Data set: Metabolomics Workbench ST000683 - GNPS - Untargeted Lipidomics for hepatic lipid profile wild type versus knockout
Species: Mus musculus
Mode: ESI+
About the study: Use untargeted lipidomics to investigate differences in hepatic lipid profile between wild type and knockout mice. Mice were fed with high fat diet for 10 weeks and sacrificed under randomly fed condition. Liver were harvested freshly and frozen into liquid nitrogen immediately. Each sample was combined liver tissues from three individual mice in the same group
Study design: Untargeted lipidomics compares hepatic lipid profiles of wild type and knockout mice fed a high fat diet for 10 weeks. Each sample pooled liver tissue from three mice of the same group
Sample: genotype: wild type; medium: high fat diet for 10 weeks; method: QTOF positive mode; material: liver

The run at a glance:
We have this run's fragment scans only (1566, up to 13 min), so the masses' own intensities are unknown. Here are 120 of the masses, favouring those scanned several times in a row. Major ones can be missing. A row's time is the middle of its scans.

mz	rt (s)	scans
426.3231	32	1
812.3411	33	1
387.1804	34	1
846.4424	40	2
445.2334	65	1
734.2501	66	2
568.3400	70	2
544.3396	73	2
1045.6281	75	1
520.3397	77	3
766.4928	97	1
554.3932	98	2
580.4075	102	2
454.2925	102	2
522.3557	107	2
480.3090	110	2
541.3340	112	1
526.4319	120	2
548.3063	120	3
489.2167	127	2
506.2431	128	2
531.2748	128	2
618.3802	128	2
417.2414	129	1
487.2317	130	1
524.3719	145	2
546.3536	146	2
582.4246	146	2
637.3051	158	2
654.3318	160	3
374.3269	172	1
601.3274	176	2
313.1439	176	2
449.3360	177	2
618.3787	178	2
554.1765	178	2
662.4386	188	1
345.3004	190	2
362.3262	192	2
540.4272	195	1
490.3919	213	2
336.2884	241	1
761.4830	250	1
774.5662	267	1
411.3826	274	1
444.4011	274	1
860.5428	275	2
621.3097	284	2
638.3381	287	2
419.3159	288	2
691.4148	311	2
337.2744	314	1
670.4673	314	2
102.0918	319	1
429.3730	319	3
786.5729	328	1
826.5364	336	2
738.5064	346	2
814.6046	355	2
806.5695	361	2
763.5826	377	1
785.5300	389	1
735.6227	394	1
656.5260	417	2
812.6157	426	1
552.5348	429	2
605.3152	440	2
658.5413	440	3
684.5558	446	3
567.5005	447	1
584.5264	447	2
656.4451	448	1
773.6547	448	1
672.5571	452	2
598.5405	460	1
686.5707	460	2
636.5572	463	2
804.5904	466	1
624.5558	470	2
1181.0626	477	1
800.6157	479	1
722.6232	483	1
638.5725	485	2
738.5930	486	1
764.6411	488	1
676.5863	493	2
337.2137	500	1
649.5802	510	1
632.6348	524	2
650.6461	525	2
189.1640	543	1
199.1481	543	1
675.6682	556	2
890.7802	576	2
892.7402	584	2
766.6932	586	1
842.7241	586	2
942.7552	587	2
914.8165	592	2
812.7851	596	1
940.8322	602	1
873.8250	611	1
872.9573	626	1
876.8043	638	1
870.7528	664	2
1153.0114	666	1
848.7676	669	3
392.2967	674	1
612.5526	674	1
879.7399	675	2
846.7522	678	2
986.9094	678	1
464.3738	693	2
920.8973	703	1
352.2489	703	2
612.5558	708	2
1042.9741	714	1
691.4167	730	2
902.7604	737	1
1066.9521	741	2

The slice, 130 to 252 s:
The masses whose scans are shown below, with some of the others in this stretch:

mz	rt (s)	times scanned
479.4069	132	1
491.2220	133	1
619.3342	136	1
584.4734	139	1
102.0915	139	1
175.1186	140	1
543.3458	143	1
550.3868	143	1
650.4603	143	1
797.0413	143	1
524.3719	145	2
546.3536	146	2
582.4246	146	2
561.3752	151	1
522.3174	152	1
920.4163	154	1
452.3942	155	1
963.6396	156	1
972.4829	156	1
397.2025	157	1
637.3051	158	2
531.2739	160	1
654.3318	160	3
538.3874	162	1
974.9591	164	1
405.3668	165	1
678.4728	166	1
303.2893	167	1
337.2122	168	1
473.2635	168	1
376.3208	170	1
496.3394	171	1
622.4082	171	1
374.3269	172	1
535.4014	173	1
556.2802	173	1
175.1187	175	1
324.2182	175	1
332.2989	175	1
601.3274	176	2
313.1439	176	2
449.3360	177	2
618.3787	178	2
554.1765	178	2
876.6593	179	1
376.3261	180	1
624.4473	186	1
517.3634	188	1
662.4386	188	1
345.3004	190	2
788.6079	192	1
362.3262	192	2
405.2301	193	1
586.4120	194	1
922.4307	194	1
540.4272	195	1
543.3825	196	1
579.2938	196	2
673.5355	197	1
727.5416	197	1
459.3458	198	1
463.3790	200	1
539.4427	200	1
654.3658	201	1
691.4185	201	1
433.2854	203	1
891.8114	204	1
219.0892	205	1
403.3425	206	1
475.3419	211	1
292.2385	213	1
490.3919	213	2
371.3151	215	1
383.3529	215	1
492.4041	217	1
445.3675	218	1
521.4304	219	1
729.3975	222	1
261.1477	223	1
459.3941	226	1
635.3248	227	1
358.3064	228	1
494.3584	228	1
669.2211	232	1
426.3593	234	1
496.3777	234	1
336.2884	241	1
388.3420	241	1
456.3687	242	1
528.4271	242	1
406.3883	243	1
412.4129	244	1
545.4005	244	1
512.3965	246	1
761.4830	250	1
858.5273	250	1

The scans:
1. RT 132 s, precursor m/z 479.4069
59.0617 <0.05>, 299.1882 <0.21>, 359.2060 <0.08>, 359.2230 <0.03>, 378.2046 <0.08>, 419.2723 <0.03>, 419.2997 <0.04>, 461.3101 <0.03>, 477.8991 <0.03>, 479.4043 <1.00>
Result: Ion formula C25H55N2O6+; adduct and structure open. This ion alone may not settle the call.

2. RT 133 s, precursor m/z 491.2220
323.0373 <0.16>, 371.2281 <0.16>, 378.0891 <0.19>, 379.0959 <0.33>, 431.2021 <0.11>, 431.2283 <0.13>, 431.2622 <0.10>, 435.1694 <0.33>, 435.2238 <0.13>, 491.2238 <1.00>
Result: Mass differences fit C2H4O2 to 431.2021. No formula scored well. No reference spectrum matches.

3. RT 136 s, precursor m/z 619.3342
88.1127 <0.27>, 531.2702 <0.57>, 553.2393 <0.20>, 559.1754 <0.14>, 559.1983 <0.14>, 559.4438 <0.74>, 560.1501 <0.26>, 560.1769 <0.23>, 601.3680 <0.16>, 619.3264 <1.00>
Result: Fragments with one fitting formula: 88.1127 C5H14N+. No formula scored well. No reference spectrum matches.

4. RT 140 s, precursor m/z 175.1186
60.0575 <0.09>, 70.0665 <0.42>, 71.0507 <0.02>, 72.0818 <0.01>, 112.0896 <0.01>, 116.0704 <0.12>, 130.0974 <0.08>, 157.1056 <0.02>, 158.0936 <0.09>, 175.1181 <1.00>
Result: Peaks explained: 130.0974 C5H12N3O+, 116.0704 C5H10NO2+, 72.0818 C4H10N+. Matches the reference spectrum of Arginine. Formula C6H14N4O2, ion [M+H]+, structure N=C(N)NCCCC(N)C(=O)O.

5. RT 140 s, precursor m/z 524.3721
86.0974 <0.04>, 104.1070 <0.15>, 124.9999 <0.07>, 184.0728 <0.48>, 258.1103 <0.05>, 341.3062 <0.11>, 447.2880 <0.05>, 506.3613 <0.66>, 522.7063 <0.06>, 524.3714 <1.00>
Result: Fragments: 506.3613 C26H53NO6P+, 184.0728 C5H15NO4P+. Fragments are those of a lysophosphatidylcholine. Mass fits LPC 18:0, C26H54NO7P, as [M+H]+. Branching and the place of the chain on the backbone are not determined.

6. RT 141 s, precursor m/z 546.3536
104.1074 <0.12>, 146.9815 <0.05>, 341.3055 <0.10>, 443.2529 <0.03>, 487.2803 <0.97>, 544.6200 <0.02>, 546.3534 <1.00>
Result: Comes out with scan 5, and together they fit one molecule, C26H54NO7P, as [M+H]+ there and [M+Na]+ here. Fragments: 487.2803 C23H45NaO7P+, 104.1074 C5H14NO+. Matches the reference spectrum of LPC 18:0: C26H54NO7P, ion [M+Na]+.

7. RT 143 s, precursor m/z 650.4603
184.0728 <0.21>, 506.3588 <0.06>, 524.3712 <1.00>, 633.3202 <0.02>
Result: Ranked ion formulas (unconfirmed): C37H64NO8+ 0.10. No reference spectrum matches.

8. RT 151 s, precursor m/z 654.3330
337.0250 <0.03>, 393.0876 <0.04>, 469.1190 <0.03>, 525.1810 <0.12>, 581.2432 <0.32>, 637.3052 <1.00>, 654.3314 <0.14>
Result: Mass differences fit NH3 to 637.3052. Fragments: 637.3052 C33H51O8P2+, 581.2432 C29H43O8P2+, 525.1810 C25H35O8P2+, 393.0876 C15H23O8P2+. Tentatively CC(C)(C)c1ccc(OP2(=O)OCC3(CO2)COP(=O)(Oc2ccc(C(C)(C)C)cc2C(C)(C)C)OC3)c(C(C)(C)C)c1 (C33H50O8P2, [M+NH4]+). (p = 0.63).
Chance of each structure for C33H50O8P2 [M+NH4]+: CC(C)(C)c1ccc(OP2(=O)OCC3(CO2)COP(=O)(Oc2ccc(C(C)(C)C)cc2C(C)(C)C)OC3)c(C(C)(C)C)c1 0.63; not listed 0.37

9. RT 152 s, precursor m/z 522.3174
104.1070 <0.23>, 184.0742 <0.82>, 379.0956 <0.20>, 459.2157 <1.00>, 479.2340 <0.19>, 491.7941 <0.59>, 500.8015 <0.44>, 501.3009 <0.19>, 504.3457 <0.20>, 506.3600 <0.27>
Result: Fragments with one fitting formula: 104.1070 C5H14NO+. Possible markers: 104.1070 (choline). No formula scored well. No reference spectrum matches.

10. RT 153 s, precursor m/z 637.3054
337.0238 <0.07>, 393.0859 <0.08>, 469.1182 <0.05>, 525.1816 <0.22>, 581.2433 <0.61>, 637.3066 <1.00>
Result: Elutes with scan 8, and the two masses fit one molecule, C33H50O8P2, as [M+NH4]+ there and [M+H]+ here. That would make the ion C33H51O8P2+.

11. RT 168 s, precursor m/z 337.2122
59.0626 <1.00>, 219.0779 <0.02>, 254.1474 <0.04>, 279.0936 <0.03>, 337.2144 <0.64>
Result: Best ion formula, uncertain: C18H29N2O4+. Some main peaks are unassigned, so the spectrum may be mixed.

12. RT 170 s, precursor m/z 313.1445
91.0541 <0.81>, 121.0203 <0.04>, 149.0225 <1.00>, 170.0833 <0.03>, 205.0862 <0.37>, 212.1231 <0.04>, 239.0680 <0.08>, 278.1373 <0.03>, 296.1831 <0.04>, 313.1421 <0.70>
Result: Assigned product ions: 205.0862 C12H13O3+, 149.0225 C8H5O3+, 91.0541 C7H7+. [M+H]+ of C19H20O4; a weak lead is Benzyl butyl phthalate, CCCCOC(=O)c1ccccc1C(=O)OCc1ccccc1 or something close to it. (p = 0.52)

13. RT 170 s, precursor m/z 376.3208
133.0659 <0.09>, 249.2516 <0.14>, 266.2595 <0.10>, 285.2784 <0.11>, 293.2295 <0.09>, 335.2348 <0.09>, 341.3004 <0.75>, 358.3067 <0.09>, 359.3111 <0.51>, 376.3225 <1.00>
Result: Fragments: 285.2784 C18H37O2+, 133.0659 C9H9O+. Best ion formula, uncertain: C24H42NO2+.

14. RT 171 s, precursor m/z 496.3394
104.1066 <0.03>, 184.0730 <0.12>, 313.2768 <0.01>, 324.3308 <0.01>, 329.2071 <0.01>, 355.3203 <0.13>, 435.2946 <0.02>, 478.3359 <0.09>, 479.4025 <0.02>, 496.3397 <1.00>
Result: Mass differences fit C2H8NO4P to 355.3203. Ion formula C24H51NO7P+; adduct and structure open. (p = 0.94) Likely class: Glycerophospholipids. This scan alone may not settle the call.

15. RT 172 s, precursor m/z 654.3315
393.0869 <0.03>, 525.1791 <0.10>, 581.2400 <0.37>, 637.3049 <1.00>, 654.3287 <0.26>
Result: Mass differences fit NH3 to 637.3049. Tentatively CC(C)(C)c1ccc(OP2(=O)OCC3(CO2)COP(=O)(Oc2ccc(C(C)(C)C)cc2C(C)(C)C)OC3)c(C(C)(C)C)c1 (C33H50O8P2, [M+NH4]+). This scan alone may not settle the call. (p = 0.57).
Chance of each structure for C33H50O8P2 [M+NH4]+: CC(C)(C)c1ccc(OP2(=O)OCC3(CO2)COP(=O)(Oc2ccc(C(C)(C)C)cc2C(C)(C)C)OC3)c(C(C)(C)C)c1 0.57; not listed 0.43

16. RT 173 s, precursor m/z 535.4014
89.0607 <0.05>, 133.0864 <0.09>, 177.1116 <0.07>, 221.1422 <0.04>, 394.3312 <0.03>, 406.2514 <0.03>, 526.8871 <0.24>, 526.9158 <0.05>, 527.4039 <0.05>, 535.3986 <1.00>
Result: Fragments with one fitting formula: 133.0864 C6H13O3+, 89.0607 C4H9O2+. Possible markers: 133.0864 (polyethylene glycol unit), 89.0607 (polyethylene glycol unit). No formula scored well. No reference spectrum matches.

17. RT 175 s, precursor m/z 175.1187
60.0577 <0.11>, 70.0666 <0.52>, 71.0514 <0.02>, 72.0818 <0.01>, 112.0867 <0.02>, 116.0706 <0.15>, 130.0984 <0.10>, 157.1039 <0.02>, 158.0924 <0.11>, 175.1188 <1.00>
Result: Neutral losses: H3N (ammonia) to 158.0924. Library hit: Arginine; C6H14N4O2; [M+H]+; N=C(N)NCCCC(N)C(=O)O.

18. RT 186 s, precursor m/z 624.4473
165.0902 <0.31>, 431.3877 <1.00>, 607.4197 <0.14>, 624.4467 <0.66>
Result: Assigned product ions: 607.4197 C35H59O8+, 431.3877 C29H51O2+, 165.0902 C10H13O2+. C35H62NO8+; most likely C35H58O8 as [M+NH4]+. No structure assigned. (p = 1.00).
Chance of each structure for C35H58O8 [M+NH4]+: Cc1c(C)c2c(c(C)c1OC1OC(C(=O)O)C(O)C(O)C1O)CCC(C)(CCCC(C)CCCC(C)CCCC(C)C)O2 (in silico) 0.23; not listed 0.77

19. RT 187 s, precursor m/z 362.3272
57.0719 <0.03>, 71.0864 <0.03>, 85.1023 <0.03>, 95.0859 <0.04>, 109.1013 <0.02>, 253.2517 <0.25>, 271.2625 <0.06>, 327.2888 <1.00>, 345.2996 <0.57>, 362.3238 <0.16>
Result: Mass differences fit NH3 to 345.2996, H2O + NH3 to 327.2888. Assigned product ions: 345.2996 C20H41O4+, 327.2888 C20H39O3+, 253.2517 C17H33O+. Probably MG 17:0, C20H40O4, as [M+NH4]+. (p = 0.83)

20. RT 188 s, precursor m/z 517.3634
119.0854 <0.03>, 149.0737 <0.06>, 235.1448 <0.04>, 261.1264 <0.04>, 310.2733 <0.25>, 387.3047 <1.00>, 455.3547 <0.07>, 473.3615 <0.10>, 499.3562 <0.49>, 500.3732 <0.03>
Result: Assigned product ions: 499.3562 C27H51N2O4S+, 387.3047 C21H43N2O2S+, 310.2733 C19H36NO2+, 149.0737 C5H13N2OS+. C27H53N2O5S+; most likely C27H52N2O5S as [M+H]+. No structure assigned. (p = 0.92).
Chance of each structure for C27H52N2O5S [M+H]+: CCCCCCCCCCCCCCCC(=O)SCCNC(=O)CCNC(=O)C(O)C(C)(C)CO (in silico) 0.17; not listed 0.83

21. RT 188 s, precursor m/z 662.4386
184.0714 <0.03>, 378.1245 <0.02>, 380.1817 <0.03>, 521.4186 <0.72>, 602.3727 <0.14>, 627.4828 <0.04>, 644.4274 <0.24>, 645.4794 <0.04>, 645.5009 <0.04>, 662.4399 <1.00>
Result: Mass differences fit H2O to 644.4274, C2H8NO4P to 521.4186. No formula scored well. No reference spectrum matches.

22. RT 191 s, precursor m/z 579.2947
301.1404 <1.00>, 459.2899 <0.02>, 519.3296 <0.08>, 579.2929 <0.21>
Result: Best ion formula, uncertain: C32H44NaO8+. This scan alone may not settle the call. (p = 0.83)

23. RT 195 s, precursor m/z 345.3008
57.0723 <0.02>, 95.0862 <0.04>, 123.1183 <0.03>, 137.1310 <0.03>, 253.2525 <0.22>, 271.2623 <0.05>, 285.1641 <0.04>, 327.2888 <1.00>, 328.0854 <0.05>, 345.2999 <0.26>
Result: Appears at about the same time as scan 19, and together they fit one molecule, C20H40O4, as [M+NH4]+ there and [M+H]+ here. That would make the ion C20H41O4+.

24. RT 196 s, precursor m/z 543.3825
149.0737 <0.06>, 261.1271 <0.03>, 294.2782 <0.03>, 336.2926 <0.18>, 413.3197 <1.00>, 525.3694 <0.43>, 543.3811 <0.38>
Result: C29H55N2O5S+; most likely C29H54N2O5S as [M+H]+. No structure assigned. (p = 0.95).
Chance of each structure for C29H54N2O5S [M+H]+: CCCCCCCCC=CCCCCCCCC(=O)SCCNC(=O)CCNC(=O)C(O)C(C)(C)CO (in silico) 0.17; not listed 0.83

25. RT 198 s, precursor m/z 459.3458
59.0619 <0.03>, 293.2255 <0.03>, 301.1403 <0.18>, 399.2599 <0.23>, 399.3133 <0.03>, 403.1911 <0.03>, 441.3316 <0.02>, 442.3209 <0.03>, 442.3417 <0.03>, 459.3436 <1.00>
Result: Mass differences fit NH3 to 442.3209. No formula scored well. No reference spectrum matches.

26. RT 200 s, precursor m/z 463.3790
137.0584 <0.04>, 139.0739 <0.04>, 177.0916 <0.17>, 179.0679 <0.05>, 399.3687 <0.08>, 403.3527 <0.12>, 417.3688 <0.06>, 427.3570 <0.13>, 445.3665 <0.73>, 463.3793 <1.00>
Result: Mass differences fit H2O to 445.3665, 2 H2O to 427.3570. C29H51O4+; most likely C29H50O4 as [M+H]+. No structure assigned. (p = 0.85).
Chance of each structure for C29H50O4 [M+H]+: CC1=C(C)C(=O)C2(CCC(C)(O)CCCC(C)CCCC(C)CCCC(C)C)OC2(C)C1=O 0.12; Alpha-Tocospiro A, CC(=O)C1(O)C(C)=C(C)C(=O)C12CCC(C)(CCCC(C)CCCC(C)CCCC(C)C)O2 0.11; CC1=C(CCC(C)(O)CCCC(C)CCCC(C)CCCC(C)C)C(=O)C2(C)OC2(C)C1=O 0.11; CC(=O)C12OC(C)(CCCC(C)CCCC(C)CCCC(C)C)CCC1(O)C(=O)C(C)=C2C 0.05; CC1=C2CCC(C)(CCCC(C)CCCC(C)CCCC(C)C)OC23OC3(C)C(C)(O)C1=O 0.03; not listed 0.58

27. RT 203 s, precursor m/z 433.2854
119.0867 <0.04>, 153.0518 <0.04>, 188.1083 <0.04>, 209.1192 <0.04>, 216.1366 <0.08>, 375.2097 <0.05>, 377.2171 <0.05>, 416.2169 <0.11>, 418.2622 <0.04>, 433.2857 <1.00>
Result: Best ion formula, uncertain: C28H37N2O2+.

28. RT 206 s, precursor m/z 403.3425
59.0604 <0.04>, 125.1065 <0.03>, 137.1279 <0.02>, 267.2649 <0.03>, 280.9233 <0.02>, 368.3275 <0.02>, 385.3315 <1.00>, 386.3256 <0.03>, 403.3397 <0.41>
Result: Mass differences fit H2O to 385.3315. Ranked ion formulas (unconfirmed): C23H47O5+ 0.61; C24H43N4O+ 0.37. If right, neutral C23H46O5, [M+H]+. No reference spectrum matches.

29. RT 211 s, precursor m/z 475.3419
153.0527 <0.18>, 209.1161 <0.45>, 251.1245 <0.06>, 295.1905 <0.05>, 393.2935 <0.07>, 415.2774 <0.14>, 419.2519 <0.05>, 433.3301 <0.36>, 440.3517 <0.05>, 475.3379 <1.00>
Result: Mass differences fit C2H2O to 433.3301. No formula scored well. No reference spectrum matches.

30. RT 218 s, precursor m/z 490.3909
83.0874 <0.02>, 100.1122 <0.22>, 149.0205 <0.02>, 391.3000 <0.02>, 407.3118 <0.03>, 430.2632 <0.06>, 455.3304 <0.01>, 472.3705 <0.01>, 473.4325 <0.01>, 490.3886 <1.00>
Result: Best ion formula, uncertain: C30H52NO4+. (p = 0.87). Likely class: Steroids and steroid derivatives. This scan alone may not settle the call.
Chance of each structure for C30H51NO4 [M+H]+: CC(CCC(=O)NC1CCCCC1)C1CCC2C3C(O)CC4CC(O)CCC4(C)C3CC(O)C12C 0.07; CCCCCCNC(=O)CCC(C)C1CCC2C3C(O)CC4CC(O)CCC4(C)C3CC(=O)C12C (in silico) 0.03; CC(CCC(=O)NC1CCCCC1)C1CCC2C3C(O)C(O)C4CC(O)CCC4(C)C3CCC12C (in silico) 0.03; not listed 0.87

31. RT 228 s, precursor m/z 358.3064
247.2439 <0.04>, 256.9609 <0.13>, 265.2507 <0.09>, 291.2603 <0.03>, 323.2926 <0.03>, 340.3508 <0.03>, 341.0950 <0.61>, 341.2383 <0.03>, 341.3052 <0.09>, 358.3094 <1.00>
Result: Best ion formula, uncertain: C22H41NNaO+. This ion alone may not settle the call.

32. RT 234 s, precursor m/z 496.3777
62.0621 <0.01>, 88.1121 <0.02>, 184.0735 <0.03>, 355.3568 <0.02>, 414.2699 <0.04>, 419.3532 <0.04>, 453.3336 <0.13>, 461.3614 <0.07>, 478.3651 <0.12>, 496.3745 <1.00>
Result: Assigned product ions: 478.3651 C25H53NO5P+, 453.3336 C23H50O6P+. Ion formula C25H55NO6P+; adduct and structure open. (p = 0.92) Likely class: Glycerophospholipids.

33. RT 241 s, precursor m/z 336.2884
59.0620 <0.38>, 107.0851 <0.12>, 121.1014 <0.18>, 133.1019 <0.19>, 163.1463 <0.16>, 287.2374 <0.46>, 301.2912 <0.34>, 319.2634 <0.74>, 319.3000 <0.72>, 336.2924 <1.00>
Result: Fragments with one fitting formula: 133.1019 C10H13+, 121.1014 C9H13+, 107.0851 C8H11+. No formula scored well. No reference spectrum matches.

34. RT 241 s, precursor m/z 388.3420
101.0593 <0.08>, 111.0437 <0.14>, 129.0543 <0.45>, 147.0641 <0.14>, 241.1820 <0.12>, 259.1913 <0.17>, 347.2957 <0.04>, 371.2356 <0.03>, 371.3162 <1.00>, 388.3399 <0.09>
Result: Fragment formulas: 371.3162 C22H43O4+, 129.0543 C6H9O3+. Ion formula C22H46NO4+; adduct and structure open. (p = 1.00) Likely class: Fatty Acyls.

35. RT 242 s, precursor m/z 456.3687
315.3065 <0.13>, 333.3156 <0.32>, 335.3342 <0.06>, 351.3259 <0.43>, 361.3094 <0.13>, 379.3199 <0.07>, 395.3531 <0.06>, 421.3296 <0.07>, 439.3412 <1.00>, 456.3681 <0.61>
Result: Fragments: 439.3412 C26H47O5+, 379.3199 C24H43O3+, 361.3094 C24H41O2+, 351.3259 C23H43O2+, 333.3156 C23H41O+, 315.3065 C23H39+. C26H50NO5+; most likely C26H46O5 as [M+NH4]+. No structure assigned. (p = 0.99).
Chance of each structure for C26H46O5 [M+NH4]+: CCCCCCCCCCCCCCCCCC=C1CC(CO)(COC(C)=O)OC1=O 0.46; not listed 0.54

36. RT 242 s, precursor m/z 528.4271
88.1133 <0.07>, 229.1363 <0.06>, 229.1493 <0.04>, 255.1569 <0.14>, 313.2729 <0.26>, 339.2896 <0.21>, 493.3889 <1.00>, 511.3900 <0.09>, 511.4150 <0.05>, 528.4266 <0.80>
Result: Mass differences fit H2O + NH3 to 493.3889. Fragment formulas: 493.3889 C30H53O5+, 313.2729 C19H37O3+. Best ion formula, uncertain: C30H58NO6+.

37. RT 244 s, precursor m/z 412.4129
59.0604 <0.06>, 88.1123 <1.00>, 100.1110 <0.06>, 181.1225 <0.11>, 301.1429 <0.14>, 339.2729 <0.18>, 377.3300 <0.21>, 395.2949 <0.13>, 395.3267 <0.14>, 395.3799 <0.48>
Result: Fragments with one fitting formula: 100.1110 C6H14N+, 88.1123 C5H14N+, 59.0604 C2H7N2+. No formula scored well. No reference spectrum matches.

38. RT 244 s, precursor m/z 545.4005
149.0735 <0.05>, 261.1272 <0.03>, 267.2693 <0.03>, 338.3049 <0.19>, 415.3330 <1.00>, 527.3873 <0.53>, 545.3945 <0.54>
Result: C29H57N2O5S+; most likely C29H56N2O5S as [M+H]+. No structure assigned. (p = 0.94). Likely class: Fatty Acyls.
Chance of each structure for C29H56N2O5S [M+H]+: CCCCCCCCCCCCCCCCCC(=O)SCCNC(=O)CCNC(=O)C(O)C(C)(C)CO (in silico) 0.17; not listed 0.83

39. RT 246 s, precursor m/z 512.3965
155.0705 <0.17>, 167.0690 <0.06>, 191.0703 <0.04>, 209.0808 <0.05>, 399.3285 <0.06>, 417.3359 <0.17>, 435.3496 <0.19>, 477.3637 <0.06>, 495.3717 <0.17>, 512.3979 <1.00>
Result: Mass differences fit NH3 to 495.3717. No formula scored well. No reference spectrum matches.

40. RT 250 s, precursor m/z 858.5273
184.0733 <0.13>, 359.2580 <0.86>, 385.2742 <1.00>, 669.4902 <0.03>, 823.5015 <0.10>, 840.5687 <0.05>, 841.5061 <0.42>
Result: Best ion formula, uncertain: C48H77NO10P+.

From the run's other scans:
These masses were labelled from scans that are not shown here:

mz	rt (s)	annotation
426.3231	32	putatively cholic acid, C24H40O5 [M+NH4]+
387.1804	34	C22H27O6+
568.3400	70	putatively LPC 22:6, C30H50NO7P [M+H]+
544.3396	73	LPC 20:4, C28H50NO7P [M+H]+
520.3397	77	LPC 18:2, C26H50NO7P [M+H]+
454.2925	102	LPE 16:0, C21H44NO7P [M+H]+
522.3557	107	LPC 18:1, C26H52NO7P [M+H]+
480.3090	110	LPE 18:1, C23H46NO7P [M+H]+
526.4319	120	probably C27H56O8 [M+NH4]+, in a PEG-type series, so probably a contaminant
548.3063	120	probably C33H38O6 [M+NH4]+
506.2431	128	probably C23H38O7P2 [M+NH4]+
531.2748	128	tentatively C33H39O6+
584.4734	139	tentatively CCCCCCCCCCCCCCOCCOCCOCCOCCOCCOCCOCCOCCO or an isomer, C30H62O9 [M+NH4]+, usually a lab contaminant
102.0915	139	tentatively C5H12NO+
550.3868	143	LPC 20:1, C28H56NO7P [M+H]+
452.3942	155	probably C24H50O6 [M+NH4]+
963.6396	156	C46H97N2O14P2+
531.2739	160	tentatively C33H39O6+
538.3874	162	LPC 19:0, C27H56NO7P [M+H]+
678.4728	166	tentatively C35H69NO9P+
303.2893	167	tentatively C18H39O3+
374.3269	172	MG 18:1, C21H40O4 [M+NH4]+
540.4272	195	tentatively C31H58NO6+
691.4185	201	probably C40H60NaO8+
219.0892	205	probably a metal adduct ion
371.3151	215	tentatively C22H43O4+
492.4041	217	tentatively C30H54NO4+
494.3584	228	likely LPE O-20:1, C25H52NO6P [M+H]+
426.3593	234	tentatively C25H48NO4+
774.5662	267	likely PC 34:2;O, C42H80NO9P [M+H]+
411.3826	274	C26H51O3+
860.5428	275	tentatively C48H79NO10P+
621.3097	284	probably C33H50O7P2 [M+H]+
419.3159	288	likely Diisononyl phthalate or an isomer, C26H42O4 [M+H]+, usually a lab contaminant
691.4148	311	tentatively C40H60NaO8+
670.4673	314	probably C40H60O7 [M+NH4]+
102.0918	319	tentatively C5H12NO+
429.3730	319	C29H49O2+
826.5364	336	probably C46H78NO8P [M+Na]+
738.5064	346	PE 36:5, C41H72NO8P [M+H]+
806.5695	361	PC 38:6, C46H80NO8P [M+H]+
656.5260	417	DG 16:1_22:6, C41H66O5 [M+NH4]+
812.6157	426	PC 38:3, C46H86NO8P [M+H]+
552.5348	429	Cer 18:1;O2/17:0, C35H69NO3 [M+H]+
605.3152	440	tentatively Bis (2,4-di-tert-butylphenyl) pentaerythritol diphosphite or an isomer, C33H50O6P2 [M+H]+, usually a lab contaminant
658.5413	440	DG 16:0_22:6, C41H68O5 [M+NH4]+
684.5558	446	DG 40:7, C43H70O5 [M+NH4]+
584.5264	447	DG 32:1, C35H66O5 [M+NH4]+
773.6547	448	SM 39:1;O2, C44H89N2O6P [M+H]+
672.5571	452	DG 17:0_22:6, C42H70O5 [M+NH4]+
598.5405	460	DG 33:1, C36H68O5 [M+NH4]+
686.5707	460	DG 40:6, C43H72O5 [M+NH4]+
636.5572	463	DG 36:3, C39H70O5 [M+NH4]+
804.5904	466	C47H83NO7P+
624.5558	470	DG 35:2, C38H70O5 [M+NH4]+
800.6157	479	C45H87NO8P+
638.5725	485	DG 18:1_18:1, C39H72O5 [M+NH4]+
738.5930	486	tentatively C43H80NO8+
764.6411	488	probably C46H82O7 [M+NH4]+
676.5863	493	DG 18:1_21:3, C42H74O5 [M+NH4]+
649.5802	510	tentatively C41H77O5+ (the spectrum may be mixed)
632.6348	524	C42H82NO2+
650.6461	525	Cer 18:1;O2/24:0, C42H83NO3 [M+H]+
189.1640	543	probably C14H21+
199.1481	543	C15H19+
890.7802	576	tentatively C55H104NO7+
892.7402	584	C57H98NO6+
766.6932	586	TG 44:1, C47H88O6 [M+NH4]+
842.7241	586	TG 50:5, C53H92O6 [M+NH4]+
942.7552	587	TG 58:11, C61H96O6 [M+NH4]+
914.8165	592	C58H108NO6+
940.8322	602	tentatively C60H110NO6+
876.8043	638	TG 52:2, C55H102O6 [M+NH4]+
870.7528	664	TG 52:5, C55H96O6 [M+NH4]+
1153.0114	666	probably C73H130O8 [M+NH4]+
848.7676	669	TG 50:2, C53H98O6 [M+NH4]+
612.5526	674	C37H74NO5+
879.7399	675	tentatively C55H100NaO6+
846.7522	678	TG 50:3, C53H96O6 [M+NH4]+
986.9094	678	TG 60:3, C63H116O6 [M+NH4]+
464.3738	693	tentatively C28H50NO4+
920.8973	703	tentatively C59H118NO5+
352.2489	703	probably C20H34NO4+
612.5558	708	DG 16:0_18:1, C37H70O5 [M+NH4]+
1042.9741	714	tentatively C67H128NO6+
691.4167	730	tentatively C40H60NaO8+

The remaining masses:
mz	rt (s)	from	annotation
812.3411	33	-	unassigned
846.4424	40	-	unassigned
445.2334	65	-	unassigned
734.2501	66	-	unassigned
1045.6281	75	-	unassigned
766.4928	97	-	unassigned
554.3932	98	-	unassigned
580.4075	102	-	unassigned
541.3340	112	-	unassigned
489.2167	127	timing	probably [M+H]+ of the molecule that gives 506.2431 (C23H38O7P2)
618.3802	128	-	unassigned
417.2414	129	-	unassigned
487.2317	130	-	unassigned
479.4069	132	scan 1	probably C25H55N2O6+
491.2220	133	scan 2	unassigned
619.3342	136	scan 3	unassigned
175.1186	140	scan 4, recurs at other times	putatively Arginine, C6H14N4O2 [M+H]+ (perhaps background, or a peak's tail)
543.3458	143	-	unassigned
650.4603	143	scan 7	unassigned
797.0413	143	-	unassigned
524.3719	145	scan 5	LPC 18:0, C26H54NO7P [M+H]+
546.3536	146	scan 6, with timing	probably [M+Na]+ of the molecule that gives 524.3719 (LPC 18:0)
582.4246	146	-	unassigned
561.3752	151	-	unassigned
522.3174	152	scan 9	unassigned
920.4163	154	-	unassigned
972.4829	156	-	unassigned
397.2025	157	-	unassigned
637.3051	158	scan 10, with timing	probably [M+H]+ of the molecule that gives 654.3318 (C33H50O8P2), usually a lab contaminant
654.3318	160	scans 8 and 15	tentatively CC(C)(C)c1ccc(OP2(=O)OCC3(CO2)COP(=O)(Oc2ccc(C(C)(C)C)cc2C(C)(C)C)OC3)c(C(C)(C)C)c1, C33H50O8P2 [M+NH4]+, usually a lab contaminant
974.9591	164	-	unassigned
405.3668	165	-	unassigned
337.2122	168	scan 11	tentatively C18H29N2O4+ (the spectrum may be mixed)
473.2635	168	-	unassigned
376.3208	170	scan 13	tentatively C24H42NO2+
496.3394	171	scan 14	probably C24H51NO7P+
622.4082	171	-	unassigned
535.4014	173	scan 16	unassigned
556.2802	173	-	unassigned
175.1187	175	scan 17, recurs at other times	putatively Arginine, C6H14N4O2 [M+H]+ (perhaps background, or a peak's tail)
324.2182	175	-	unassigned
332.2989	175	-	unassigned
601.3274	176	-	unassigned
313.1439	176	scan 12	tentatively Benzyl butyl phthalate or an isomer, C19H20O4 [M+H]+, usually a lab contaminant
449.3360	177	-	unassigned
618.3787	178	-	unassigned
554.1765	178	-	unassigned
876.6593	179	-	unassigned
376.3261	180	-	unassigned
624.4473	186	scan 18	probably C35H58O8 [M+NH4]+
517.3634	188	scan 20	probably C27H52N2O5S [M+H]+
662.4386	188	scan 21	unassigned
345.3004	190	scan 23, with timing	probably [M+H]+ of the molecule that gives 362.3262 (likely MG 17:0)
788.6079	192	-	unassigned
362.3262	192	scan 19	likely MG 17:0, C20H40O4 [M+NH4]+
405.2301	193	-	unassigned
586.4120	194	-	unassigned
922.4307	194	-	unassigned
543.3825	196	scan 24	probably C29H54N2O5S [M+H]+
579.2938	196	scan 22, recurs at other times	tentatively C32H44NaO8+ (perhaps background, or a peak's tail)
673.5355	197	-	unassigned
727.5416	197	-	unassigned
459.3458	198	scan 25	unassigned
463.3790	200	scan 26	probably C29H50O4 [M+H]+
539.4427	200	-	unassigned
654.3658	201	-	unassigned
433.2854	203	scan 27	tentatively C28H37N2O2+
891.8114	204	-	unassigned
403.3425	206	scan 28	unassigned
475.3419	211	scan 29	unassigned
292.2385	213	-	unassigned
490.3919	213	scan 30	tentatively C30H52NO4+
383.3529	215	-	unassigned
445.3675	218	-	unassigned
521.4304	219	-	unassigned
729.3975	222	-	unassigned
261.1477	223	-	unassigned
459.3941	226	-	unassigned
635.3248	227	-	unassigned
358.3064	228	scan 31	tentatively C22H41NNaO+
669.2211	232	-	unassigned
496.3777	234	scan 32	C25H55NO6P+
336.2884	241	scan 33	unassigned
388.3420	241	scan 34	C22H46NO4+
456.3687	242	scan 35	probably C26H46O5 [M+NH4]+
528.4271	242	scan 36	tentatively C30H58NO6+
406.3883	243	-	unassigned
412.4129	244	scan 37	unassigned
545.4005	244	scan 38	probably C29H56N2O5S [M+H]+
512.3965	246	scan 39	unassigned
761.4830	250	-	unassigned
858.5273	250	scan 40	tentatively C48H77NO10P+
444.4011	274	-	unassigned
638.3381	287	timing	probably [M+NH4]+ of the molecule that gives 621.3097 (C33H50O7P2)
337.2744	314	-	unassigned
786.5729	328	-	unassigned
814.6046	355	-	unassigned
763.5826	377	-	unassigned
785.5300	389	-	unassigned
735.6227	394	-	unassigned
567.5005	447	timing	probably [M+H]+ of the molecule that gives 584.5264 (DG 32:1)
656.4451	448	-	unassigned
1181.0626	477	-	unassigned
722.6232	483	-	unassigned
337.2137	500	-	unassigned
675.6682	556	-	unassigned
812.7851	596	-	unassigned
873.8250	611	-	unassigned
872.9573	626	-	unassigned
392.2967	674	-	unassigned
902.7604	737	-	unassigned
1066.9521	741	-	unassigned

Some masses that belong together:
- At 128 s, 2 masses probably come from one molecule, C23H38O7P2: 506.2431 [M+NH4]+ and 489.2167 [M+H]+.
- At 145 s, 2 masses probably come from one molecule, LPC 18:0 (C26H54NO7P): 524.3719 [M+H]+ and 546.3536 [M+Na]+.
- At 160 s, 2 masses probably come from one molecule, tentatively CC(C)(C)c1ccc(OP2(=O)OCC3(CO2)COP(=O)(Oc2ccc(C(C)(C)C)cc2C(C)(C)C)OC3)c(C(C)(C)C)c1 (C33H50O8P2), usually a lab contaminant: 654.3318 [M+NH4]+ and 637.3051 [M+H]+.
- At 192 s, 2 masses probably come from one molecule, likely MG 17:0 (C20H40O4): 362.3262 [M+NH4]+ and 345.3004 [M+H]+.
- At 284 s, 2 masses probably come from one molecule, C33H50O7P2: 621.3097 [M+H]+ and 638.3381 [M+NH4]+.
- At 447 s, 2 masses probably come from one molecule, DG 32:1 (C35H66O5): 584.5264 [M+NH4]+ and 567.5005 [M+H]+.